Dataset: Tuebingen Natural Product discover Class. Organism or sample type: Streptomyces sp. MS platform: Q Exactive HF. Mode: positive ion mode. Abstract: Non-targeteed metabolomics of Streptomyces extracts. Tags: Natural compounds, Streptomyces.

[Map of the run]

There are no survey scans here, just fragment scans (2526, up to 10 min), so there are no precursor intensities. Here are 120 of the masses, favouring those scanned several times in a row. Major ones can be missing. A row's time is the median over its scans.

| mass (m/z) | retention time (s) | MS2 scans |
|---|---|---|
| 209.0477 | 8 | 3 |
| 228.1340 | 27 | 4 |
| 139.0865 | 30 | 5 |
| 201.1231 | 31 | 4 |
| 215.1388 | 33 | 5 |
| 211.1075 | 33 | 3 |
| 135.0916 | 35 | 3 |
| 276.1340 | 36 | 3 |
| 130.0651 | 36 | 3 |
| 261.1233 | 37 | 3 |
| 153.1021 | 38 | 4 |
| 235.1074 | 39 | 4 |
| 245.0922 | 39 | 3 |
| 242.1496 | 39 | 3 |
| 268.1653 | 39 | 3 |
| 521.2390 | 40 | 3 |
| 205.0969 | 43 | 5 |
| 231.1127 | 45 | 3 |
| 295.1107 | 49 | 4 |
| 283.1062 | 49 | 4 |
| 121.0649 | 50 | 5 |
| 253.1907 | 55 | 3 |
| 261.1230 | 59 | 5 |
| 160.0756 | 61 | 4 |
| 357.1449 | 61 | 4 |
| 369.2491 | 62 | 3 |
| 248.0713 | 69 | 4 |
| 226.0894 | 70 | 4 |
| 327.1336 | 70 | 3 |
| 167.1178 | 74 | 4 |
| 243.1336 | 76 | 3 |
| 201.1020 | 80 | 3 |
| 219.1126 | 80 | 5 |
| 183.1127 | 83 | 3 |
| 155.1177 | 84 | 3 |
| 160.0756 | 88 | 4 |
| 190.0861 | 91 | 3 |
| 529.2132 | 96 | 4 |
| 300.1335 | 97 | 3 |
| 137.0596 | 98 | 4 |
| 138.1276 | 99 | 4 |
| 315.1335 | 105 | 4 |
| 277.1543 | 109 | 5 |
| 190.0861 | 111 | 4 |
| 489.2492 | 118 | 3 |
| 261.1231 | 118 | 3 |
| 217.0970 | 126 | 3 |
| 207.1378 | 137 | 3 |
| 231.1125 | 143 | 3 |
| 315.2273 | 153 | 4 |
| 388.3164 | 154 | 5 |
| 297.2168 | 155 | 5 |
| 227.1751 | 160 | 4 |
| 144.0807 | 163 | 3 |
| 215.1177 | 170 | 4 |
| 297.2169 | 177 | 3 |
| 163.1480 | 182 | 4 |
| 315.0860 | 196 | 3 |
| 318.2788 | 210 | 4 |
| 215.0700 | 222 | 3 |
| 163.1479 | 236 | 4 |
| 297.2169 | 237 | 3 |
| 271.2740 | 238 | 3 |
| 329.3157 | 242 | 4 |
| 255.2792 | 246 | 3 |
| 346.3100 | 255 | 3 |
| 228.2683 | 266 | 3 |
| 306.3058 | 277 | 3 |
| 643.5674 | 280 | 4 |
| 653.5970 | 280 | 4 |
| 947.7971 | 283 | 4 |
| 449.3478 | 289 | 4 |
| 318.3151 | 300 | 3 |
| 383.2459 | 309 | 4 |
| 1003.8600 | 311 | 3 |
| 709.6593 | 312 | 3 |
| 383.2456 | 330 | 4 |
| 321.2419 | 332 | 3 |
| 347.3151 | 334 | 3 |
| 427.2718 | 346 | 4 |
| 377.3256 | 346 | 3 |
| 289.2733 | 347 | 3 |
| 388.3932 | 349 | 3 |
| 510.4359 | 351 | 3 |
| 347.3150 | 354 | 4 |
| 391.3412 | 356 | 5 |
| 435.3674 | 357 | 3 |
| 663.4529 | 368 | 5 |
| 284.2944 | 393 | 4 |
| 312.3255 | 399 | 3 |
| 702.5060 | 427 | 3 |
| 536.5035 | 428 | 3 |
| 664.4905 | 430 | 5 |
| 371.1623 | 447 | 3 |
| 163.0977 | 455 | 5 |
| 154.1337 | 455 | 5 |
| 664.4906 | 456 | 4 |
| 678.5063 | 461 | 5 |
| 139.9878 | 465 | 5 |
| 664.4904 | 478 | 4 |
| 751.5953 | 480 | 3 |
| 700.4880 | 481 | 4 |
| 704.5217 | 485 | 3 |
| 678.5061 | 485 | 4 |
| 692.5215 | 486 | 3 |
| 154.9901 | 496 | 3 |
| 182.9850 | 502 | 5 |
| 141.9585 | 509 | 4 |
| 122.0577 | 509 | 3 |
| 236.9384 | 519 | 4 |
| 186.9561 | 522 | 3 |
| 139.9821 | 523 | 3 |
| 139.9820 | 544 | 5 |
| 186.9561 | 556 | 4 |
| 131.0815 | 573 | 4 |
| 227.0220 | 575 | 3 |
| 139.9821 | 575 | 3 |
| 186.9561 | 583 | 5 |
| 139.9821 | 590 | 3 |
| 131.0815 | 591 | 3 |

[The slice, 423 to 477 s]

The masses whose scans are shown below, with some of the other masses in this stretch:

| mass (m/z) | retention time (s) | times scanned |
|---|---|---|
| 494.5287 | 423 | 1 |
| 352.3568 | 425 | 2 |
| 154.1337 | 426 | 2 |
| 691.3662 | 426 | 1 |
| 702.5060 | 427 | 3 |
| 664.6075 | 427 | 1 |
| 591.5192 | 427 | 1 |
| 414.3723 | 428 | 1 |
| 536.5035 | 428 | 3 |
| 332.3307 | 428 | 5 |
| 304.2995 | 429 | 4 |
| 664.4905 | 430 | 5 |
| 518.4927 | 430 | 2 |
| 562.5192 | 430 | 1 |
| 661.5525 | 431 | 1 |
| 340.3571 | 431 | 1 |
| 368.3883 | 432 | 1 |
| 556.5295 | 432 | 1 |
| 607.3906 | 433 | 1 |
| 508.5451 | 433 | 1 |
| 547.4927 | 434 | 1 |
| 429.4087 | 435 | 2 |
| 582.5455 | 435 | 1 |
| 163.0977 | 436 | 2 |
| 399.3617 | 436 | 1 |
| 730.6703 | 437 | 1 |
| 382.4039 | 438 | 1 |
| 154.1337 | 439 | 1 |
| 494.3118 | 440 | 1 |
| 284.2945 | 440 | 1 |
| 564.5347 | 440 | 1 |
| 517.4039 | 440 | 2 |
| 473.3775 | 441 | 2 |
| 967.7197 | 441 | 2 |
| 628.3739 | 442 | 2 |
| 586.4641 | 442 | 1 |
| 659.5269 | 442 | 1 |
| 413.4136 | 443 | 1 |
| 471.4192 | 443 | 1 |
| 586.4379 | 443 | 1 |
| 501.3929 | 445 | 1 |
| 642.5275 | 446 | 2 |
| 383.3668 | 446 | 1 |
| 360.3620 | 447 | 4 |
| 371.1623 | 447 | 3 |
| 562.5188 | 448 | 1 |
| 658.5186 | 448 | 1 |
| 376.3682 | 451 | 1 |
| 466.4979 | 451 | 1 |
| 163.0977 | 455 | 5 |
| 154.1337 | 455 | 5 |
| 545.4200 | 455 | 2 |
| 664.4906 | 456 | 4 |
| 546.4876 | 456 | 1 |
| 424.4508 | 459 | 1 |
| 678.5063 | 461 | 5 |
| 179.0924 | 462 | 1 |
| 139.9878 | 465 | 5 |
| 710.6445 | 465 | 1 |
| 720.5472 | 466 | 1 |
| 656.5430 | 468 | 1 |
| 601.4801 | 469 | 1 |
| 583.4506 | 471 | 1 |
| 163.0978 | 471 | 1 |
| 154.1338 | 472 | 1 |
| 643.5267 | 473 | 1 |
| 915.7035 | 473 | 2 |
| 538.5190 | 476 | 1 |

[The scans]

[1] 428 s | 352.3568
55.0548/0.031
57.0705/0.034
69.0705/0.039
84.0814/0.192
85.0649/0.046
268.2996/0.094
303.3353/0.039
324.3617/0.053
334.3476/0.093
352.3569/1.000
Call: Likely formula C23H45NO ([M+H]+, ion C23H46NO+). (p = 0.72).
Fragment ions:
- 55.0548 = C4H7+
- 57.0705 = C4H9+
- 69.0705 = C5H9+
- 84.0814 = C5H10N+
- 85.0649 = C5H9O+
- 268.2996 = C18H38N+
- 324.3617 = C22H46N+
- 334.3476 = C23H44N+
- 352.3569 = C23H46NO+ precursor

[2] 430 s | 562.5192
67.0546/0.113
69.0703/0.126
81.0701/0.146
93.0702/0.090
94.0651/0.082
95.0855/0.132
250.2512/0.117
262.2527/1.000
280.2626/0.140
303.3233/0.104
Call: A weak lead: Cer 36:3;O2, C36H67NO3, [M+H]+. (p = 0.59).
Fragment ions:
- 67.0546 = C5H7+
- 69.0703 = C5H9+
- 81.0701 = C6H9+
- 93.0702 = C7H9+
- 94.0651 = C6H8N+
- 95.0855 = C7H11+
- 262.2527 = C18H32N+

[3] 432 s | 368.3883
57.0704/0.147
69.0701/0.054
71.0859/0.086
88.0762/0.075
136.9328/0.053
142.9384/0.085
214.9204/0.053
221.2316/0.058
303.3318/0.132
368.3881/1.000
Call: Ion formula probably C24H50NO+.

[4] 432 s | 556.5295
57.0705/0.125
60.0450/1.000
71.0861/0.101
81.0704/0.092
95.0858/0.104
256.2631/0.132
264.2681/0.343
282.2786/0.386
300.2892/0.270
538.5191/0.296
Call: Probably Cer 34:0;O3, C34H69NO4, as [M+H]+. (p = 0.71).
Fragment ions:
- 57.0705 = C4H9+
- 60.0450 = C2H6NO+
- 71.0861 = C5H11+
- 81.0704 = C6H9+
- 95.0858 = C7H11+
- 256.2631 = C16H34NO+
- 264.2681 = C18H34N+
- 282.2786 = C18H36NO+
- 300.2892 = C18H38NO2+
- 538.5191 = C34H68NO3+

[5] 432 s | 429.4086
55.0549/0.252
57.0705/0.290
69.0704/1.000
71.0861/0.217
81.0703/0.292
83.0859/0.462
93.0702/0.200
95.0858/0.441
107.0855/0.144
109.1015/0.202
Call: Likely formula C30H52O ([M+H]+, ion C30H53O+). (p = 0.85).
Fragment ions:
- 55.0549 = C4H7+
- 57.0705 = C4H9+
- 69.0704 = C5H9+
- 71.0861 = C5H11+
- 81.0703 = C6H9+
- 83.0859 = C6H11+
- 93.0702 = C7H9+
- 95.0858 = C7H11+
- 107.0855 = C8H11+
- 109.1015 = C8H13+

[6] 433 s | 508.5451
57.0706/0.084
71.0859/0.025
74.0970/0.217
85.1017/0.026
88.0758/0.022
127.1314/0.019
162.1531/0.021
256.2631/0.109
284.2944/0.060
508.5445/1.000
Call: Likely formula C34H69NO ([M+H]+, ion C34H70NO+). (p = 0.90). Likely class: Fatty Acyls.
Fragment ions:
- 57.0706 = C4H9+
- 71.0859 = C5H11+
- 74.0970 = C4H12N+
- 85.1017 = C6H13+
- 88.0758 = C4H10NO+
- 256.2631 = C16H34NO+
- 284.2944 = C18H38NO+
- 508.5445 = C34H70NO+ precursor
Chance of each structure for C34H69NO [M+H]+:
- 9% N-octadecylhexadecanamide, CCCCCCCCCCCCCCCCCCNC(=O)CCCCCCCCCCCCCCC
- 3% CCCCCCCCCCCCCCCCCCCCCCCCCCCCCC(=O)N(CC)CC (in silico)
- 88% none of these

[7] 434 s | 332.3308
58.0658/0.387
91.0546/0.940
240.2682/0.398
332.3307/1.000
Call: [M]+ of C23H42N: Benzyl-dimethyl-tetradecylammonium, CCCCCCCCCCCCCC[N+](C)(C)Cc1ccccc1, or an isomer much like it. (p = 0.97). Likely class: Benzene and substituted derivatives.
Fragment ions:
- 58.0658 = C3H8N+
- 91.0546 = C7H7+
- 240.2682 = C16H34N+
- 332.3307 = C23H42N+ precursor

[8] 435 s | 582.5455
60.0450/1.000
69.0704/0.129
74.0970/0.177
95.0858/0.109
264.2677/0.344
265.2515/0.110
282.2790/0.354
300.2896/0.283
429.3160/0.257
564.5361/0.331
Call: A weak lead: Cer 36:1;O3, C36H71NO4, [M+H]+. (p = 0.60).
Fragment ions:
- 60.0450 = C2H6NO+
- 69.0704 = C5H9+
- 74.0970 = C4H12N+
- 95.0858 = C7H11+
- 282.2790 = C18H36NO+
- 300.2896 = C18H38NO2+
- 564.5361 = C36H70NO3+

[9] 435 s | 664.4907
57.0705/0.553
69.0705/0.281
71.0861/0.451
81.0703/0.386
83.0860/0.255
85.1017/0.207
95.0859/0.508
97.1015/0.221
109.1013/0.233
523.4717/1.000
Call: [M+H]+ of PE 30:0, C35H70NO8P (rule-based lipid annotation). Only the total of carbons and double bonds is known.
Fragment ions:
- 57.0705 = C4H9+
- 69.0705 = C5H9+
- 71.0861 = C5H11+
- 81.0703 = C6H9+
- 83.0860 = C6H11+
- 85.1017 = C6H13+
- 95.0859 = C7H11+
- 97.1015 = C7H13+
- 109.1013 = C8H13+
- 523.4717 = C33H63O4+

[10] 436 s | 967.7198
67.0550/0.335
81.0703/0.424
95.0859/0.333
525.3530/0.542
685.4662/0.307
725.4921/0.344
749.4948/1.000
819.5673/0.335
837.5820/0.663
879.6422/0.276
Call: Low-mass fragments fit 95.0859 C7H11+, 81.0703 C6H9+. No formula scored well. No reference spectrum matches.

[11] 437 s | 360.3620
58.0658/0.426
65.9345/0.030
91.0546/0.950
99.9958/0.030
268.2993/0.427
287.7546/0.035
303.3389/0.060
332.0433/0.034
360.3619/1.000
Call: [M]+ of C25H46N: Cetalkonium, CCCCCCCCCCCCCCCC[N+](C)(C)Cc1ccccc1, or an isomer much like it. (p = 0.97). Likely class: Benzene and substituted derivatives.
Fragment ions:
- 58.0658 = C3H8N+
- 91.0546 = C7H7+
- 268.2993 = C18H38N+
- 360.3619 = C25H46N+ precursor

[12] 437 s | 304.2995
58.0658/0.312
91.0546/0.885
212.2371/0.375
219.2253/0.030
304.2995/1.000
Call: [M]+ of C21H38N: Benzododecinium, CCCCCCCCCCCC[N+](C)(C)Cc1ccccc1, or an isomer much like it. (p = 0.97). Likely class: Benzene and substituted derivatives.
Fragment ions:
- 58.0658 = C3H8N+
- 91.0546 = C7H7+
- 212.2371 = C14H30N+
- 304.2995 = C21H38N+ precursor

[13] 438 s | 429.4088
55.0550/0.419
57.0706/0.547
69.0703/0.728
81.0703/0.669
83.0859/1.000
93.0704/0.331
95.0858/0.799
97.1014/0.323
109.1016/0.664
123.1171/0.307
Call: Composition C30H53O+; not identified further. (p = 1.00).
Fragment ions:
- 55.0550 = C4H7+
- 57.0706 = C4H9+
- 69.0703 = C5H9+
- 81.0703 = C6H9+
- 83.0859 = C6H11+
- 93.0704 = C7H9+
- 95.0858 = C7H11+
- 97.1014 = C7H13+
- 109.1016 = C8H13+
- 123.1171 = C9H15+

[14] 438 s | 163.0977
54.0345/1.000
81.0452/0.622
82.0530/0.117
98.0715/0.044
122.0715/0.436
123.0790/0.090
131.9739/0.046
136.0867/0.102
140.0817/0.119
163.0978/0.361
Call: Composition C8H11N4+; not identified further. (p = 1.00).
Fragment ions:
- 54.0345 = C3H4N+
- 81.0452 = C4H5N2+
- 98.0715 = C4H8N3+
- 122.0715 = C6H8N3+
- 136.0867 = C7H10N3+
- 163.0978 = C8H11N4+ precursor

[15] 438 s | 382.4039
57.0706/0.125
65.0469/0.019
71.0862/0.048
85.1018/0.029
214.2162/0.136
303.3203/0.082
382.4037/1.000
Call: Likely formula C25H51NO ([M+H]+, ion C25H52NO+). (p = 0.89).
Fragment ions:
- 57.0706 = C4H9+
- 71.0862 = C5H11+
- 85.1018 = C6H13+
- 214.2162 = C13H28NO+
- 382.4037 = C25H52NO+ precursor
Chance of each structure for C25H51NO [M+H]+:
- 21% N,N-didodecylformamide, CCCCCCCCCCCCN(C=O)CCCCCCCCCCCC
- 79% none of these

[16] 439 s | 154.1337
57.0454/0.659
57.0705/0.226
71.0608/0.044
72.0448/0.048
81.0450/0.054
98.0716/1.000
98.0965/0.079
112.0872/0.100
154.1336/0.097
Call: Likely formula C8H15N3 ([M+H]+, ion C8H16N3+). (p = 0.95).
Fragment ions:
- 57.0454 = C2H5N2+
- 57.0705 = C4H9+
- 71.0608 = C3H7N2+
- 81.0450 = C4H5N2+
- 98.0716 = C4H8N3+
- 98.0965 = C6H12N+
- 112.0872 = C5H10N3+
- 154.1336 = C8H16N3+ precursor

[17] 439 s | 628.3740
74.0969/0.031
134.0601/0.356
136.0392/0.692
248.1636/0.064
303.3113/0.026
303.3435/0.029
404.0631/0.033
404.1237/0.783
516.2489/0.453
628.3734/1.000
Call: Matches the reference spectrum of Bemotrizinol. Formula C38H49N3O5, ion [M+H]+, structure c1(-c2nc(-c3ccc(OCC(CC)CCCC)cc3O)nc(-c3ccc(OCC(CC)CCCC)cc3O)n2)ccc(OC)cc1. Class: Phenol ethers.
Fragment ions:
- 134.0601 = C8H8NO+
- 136.0392 = C7H6NO2+
- 404.1237 = C22H18N3O5+
- 516.2489 = C30H34N3O5+
- 628.3734 = C38H50N3O5+ precursor

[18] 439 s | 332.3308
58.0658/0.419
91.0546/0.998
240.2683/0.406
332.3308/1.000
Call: [M]+ of C23H42N: Benzyl-dimethyl-tetradecylammonium, CCCCCCCCCCCCCC[N+](C)(C)Cc1ccccc1, or an isomer much like it. (p = 0.97). Likely class: Benzene and substituted derivatives.
Fragment ions:
- 58.0658 = C3H8N+
- 91.0546 = C7H7+
- 240.2683 = C16H34N+
- 332.3308 = C23H42N+ precursor

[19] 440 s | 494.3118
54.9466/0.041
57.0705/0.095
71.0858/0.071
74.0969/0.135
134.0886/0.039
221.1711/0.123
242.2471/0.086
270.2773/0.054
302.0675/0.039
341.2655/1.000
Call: Low-mass fragments fit 74.0969 C4H12N+, 71.0858 C5H11+. No formula scored well. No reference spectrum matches.

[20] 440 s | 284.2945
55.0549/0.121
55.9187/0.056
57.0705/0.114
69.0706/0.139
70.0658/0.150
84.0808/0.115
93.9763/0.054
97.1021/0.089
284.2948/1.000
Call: Likely formula C18H37NO ([M+H]+, ion C18H38NO+). (p = 0.85).
Fragment ions:
- 55.0549 = C4H7+
- 57.0705 = C4H9+
- 69.0706 = C5H9+
- 70.0658 = C4H8N+
- 84.0808 = C5H10N+
- 97.1021 = C7H13+
- 284.2948 = C18H38NO+ precursor
Chance of each structure for C18H37NO [M+H]+:
- 18% N-octadecylidenehydroxylamine, CCCCCCCCCCCCCCCCCC=NO
- 82% none of these

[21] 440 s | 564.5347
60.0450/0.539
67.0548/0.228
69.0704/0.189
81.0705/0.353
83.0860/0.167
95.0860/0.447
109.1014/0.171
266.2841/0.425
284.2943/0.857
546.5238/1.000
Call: A weak lead: Cer 36:2;O2, C36H69NO3, [M+H]+. (p = 0.62).
Fragment ions:
- 60.0450 = C2H6NO+
- 67.0548 = C5H7+
- 69.0704 = C5H9+
- 81.0705 = C6H9+
- 83.0860 = C6H11+
- 95.0860 = C7H11+
- 109.1014 = C8H13+
- 266.2841 = C18H36N+
- 284.2943 = C18H38NO+
- 546.5238 = C36H68NO2+

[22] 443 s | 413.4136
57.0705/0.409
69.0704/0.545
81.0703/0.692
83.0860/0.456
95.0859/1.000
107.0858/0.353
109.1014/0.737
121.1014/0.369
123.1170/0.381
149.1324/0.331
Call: Ion formula probably C30H53+. (p = 0.59).
Fragment ions:
- 57.0705 = C4H9+
- 69.0704 = C5H9+
- 81.0703 = C6H9+
- 83.0860 = C6H11+
- 95.0859 = C7H11+
- 107.0858 = C8H11+
- 109.1014 = C8H13+
- 121.1014 = C9H13+
- 123.1170 = C9H15+
- 149.1324 = C11H17+

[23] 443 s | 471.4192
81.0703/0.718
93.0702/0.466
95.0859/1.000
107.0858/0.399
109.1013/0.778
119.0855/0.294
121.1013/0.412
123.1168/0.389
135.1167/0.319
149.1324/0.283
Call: Composition C32H55O2+; not identified further. (p = 1.00). Likely class: Prenol lipids.
Fragment ions:
- 81.0703 = C6H9+
- 93.0702 = C7H9+
- 95.0859 = C7H11+
- 107.0858 = C8H11+
- 109.1013 = C8H13+
- 119.0855 = C9H11+
- 121.1013 = C9H13+
- 123.1168 = C9H15+
- 135.1167 = C10H15+
- 149.1324 = C11H17+

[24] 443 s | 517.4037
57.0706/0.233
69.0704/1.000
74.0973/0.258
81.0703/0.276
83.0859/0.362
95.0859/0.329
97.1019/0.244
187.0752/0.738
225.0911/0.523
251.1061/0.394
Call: Low-mass fragments fit 95.0859 C7H11+, 83.0859 C6H11+, 81.0703 C6H9+. No formula scored well. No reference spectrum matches.

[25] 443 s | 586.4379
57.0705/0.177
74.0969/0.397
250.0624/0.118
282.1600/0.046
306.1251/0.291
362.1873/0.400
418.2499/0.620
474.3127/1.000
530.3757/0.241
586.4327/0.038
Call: Neutral losses: C4H8 to 530.3757. Low-mass fragments fit 74.0969 C4H12N+. No formula scored well. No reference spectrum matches.

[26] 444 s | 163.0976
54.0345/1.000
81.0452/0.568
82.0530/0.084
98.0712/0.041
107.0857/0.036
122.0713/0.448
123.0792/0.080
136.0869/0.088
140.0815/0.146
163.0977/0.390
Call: Composition C8H11N4+; not identified further. (p = 1.00).
Fragment ions:
- 54.0345 = C3H4N+
- 81.0452 = C4H5N2+
- 98.0712 = C4H8N3+
- 122.0713 = C6H8N3+
- 136.0869 = C7H10N3+
- 163.0977 = C8H11N4+ precursor

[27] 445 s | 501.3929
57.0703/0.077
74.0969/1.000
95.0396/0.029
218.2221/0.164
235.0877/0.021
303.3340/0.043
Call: Low-mass fragments fit 74.0969 C4H12N+, 57.0703 C4H9+. No formula scored well. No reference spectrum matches.

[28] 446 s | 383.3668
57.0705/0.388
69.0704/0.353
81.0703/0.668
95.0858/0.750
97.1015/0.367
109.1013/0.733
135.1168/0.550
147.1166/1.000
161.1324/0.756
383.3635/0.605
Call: Ranked ion formulas (unconfirmed): C28H47+ 0.85. Assuming C28H47+: peaks explained: 161.1324 C12H17+, 147.1166 C11H15+, 135.1168 C10H15+, 109.1013 C8H13+, 97.1015 C7H13+, 95.0858 C7H11+, 81.0703 C6H9+, 69.0704 C5H9+, 57.0705 C4H9+. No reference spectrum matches.

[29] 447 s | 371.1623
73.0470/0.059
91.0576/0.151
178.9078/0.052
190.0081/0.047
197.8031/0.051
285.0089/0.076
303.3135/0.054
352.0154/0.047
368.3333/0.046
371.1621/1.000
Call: Likely siloxane background ion. A better scan would help confirm this. (p = 0.93)

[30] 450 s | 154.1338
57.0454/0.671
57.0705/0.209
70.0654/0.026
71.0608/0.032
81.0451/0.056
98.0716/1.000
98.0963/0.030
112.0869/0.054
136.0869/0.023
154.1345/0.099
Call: Likely formula C8H15N3 ([M+H]+, ion C8H16N3+). (p = 0.95).
Fragment ions:
- 57.0454 = C2H5N2+
- 57.0705 = C4H9+
- 81.0451 = C4H5N2+
- 98.0716 = C4H8N3+
- 112.0869 = C5H10N3+
- 154.1345 = C8H16N3+ precursor

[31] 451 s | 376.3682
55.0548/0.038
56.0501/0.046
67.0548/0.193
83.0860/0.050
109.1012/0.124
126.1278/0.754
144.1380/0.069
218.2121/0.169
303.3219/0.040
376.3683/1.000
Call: Ion formula probably C24H46N3+. (p = 0.58).
Fragment ions:
- 55.0548 = C4H7+
- 56.0501 = C3H6N+
- 67.0548 = C5H7+
- 83.0860 = C6H11+
- 109.1012 = C8H13+
- 126.1278 = C8H16N+
- 376.3683 = C24H46N3+ precursor
Chance of each structure for C24H45N3 [M+H]+:
- 48% 2,4,6-triheptyl-1,3,5-triazine, CCCCCCCc1nc(CCCCCCC)nc(CCCCCCC)n1
- 52% none of these

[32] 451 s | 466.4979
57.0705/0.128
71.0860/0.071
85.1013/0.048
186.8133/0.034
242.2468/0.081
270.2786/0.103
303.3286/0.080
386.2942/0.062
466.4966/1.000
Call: Composition C31H64NO+; not identified further. (p = 0.97).
Fragment ions:
- 57.0705 = C4H9+
- 71.0860 = C5H11+
- 85.1013 = C6H13+
- 270.2786 = C17H36NO+
- 466.4966 = C31H64NO+ precursor

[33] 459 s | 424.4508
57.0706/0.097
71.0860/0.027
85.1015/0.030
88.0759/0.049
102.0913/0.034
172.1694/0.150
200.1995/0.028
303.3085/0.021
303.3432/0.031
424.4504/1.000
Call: [M+H]+ of C28H57NO; a weak lead is N-octadecyldecanamide, CCCCCCCCCCCCCCCCCCNC(=O)CCCCCCCCC or something close to it. (p = 0.50).
Fragment ions:
- 57.0706 = C4H9+
- 71.0860 = C5H11+
- 85.1015 = C6H13+
- 88.0759 = C4H10NO+
- 102.0913 = C5H12NO+
- 172.1694 = C10H22NO+
- 424.4504 = C28H58NO+ precursor
Chance of each structure for C28H57NO [M+H]+:
- 34% N-octadecyldecanamide, CCCCCCCCCCCCCCCCCCNC(=O)CCCCCCCCC
- 66% none of these

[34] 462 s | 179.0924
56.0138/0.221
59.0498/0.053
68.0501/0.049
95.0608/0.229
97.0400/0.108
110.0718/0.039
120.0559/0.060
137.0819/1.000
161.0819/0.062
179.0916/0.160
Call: Composition C8H11N4O+; not identified further. (p = 1.00).
Fragment ions:
- 56.0138 = C2H2NO+
- 59.0498 = C3H7O+
- 68.0501 = C4H6N+
- 95.0608 = C5H7N2+
- 97.0400 = C4H5N2O+
- 120.0559 = C6H6N3+
- 137.0819 = C6H9N4+
- 161.0819 = C8H9N4+
- 179.0916 = C8H11N4O+ precursor

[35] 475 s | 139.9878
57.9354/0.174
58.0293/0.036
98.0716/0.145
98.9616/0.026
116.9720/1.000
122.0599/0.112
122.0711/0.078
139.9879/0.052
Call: No formula scored well. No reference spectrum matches.

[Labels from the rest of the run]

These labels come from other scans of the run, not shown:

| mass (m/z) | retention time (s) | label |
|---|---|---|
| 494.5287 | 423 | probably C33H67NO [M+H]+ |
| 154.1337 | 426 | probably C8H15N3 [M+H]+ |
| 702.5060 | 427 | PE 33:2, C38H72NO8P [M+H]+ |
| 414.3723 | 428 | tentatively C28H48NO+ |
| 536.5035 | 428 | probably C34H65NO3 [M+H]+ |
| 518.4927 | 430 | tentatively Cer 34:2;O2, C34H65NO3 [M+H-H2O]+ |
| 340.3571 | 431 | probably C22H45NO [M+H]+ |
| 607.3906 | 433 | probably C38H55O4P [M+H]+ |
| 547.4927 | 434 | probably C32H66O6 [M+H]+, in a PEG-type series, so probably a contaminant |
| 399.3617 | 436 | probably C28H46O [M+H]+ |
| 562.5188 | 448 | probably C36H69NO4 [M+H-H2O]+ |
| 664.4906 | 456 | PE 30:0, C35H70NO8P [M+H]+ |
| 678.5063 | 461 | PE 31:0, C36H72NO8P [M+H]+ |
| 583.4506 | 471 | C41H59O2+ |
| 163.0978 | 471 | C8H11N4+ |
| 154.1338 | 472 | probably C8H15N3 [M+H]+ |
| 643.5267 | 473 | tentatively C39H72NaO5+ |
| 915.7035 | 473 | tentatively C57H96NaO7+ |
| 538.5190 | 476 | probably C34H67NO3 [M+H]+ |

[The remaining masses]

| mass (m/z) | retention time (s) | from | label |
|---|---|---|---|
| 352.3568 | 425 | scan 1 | probably C23H45NO [M+H]+ |
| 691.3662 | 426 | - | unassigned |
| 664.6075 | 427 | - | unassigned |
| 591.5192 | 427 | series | probably an ethoxylated polymer, in a series 44.026 Da apart in neutral mass |
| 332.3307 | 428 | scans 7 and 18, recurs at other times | Benzyl-dimethyl-tetradecylammonium or an isomer, C23H42N [M]+, usually a lab contaminant (perhaps background, or a peak's tail) |
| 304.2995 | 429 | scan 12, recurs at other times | Benzododecinium or an isomer, C21H38N [M]+, usually a lab contaminant (perhaps background, or a peak's tail) |
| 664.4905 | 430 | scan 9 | PE 30:0, C35H70NO8P [M+H]+ |
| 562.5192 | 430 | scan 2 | tentatively Cer 36:3;O2, C36H67NO3 [M+H]+ |
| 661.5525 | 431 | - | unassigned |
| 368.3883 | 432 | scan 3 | tentatively C24H50NO+ |
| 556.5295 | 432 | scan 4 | likely Cer 34:0;O3, C34H69NO4 [M+H]+ |
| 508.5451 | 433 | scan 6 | probably C34H69NO [M+H]+ |
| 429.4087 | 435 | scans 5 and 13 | probably C30H52O [M+H]+ |
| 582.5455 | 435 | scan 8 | tentatively Cer 36:1;O3, C36H71NO4 [M+H]+ |
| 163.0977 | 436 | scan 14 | C8H11N4+ |
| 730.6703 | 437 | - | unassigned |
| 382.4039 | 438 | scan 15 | probably C25H51NO [M+H]+ |
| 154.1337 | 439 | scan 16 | probably C8H15N3 [M+H]+ |
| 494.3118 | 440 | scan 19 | unassigned |
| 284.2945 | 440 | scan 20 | probably C18H37NO [M+H]+ |
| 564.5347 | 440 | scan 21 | tentatively Cer 36:2;O2, C36H69NO3 [M+H]+ |
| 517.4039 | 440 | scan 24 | unassigned |
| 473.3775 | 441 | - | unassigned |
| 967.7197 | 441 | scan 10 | unassigned |
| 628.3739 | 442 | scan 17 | putatively Bemotrizinol, C38H49N3O5 [M+H]+, usually a lab contaminant |
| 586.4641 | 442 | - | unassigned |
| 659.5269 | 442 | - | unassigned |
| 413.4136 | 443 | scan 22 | tentatively C30H53+ |
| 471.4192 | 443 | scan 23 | C32H55O2+ |
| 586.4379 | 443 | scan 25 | unassigned |
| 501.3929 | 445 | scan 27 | unassigned |
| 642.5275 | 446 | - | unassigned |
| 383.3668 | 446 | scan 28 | unassigned |
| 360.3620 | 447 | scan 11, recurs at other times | Cetalkonium or an isomer, C25H46N [M]+, usually a lab contaminant (perhaps background, or a peak's tail) |
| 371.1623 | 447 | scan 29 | probably a siloxane background ion |
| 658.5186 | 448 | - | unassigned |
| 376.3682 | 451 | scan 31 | tentatively C24H46N3+ |
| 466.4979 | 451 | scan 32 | C31H64NO+ |
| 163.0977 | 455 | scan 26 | C8H11N4+ |
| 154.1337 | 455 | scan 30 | probably C8H15N3 [M+H]+ |
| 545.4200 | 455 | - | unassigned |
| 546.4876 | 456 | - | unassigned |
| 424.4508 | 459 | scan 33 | tentatively N-octadecyldecanamide or an isomer, C28H57NO [M+H]+, usually a lab contaminant |
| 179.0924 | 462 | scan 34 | C8H11N4O+ |
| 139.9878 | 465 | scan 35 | unassigned |
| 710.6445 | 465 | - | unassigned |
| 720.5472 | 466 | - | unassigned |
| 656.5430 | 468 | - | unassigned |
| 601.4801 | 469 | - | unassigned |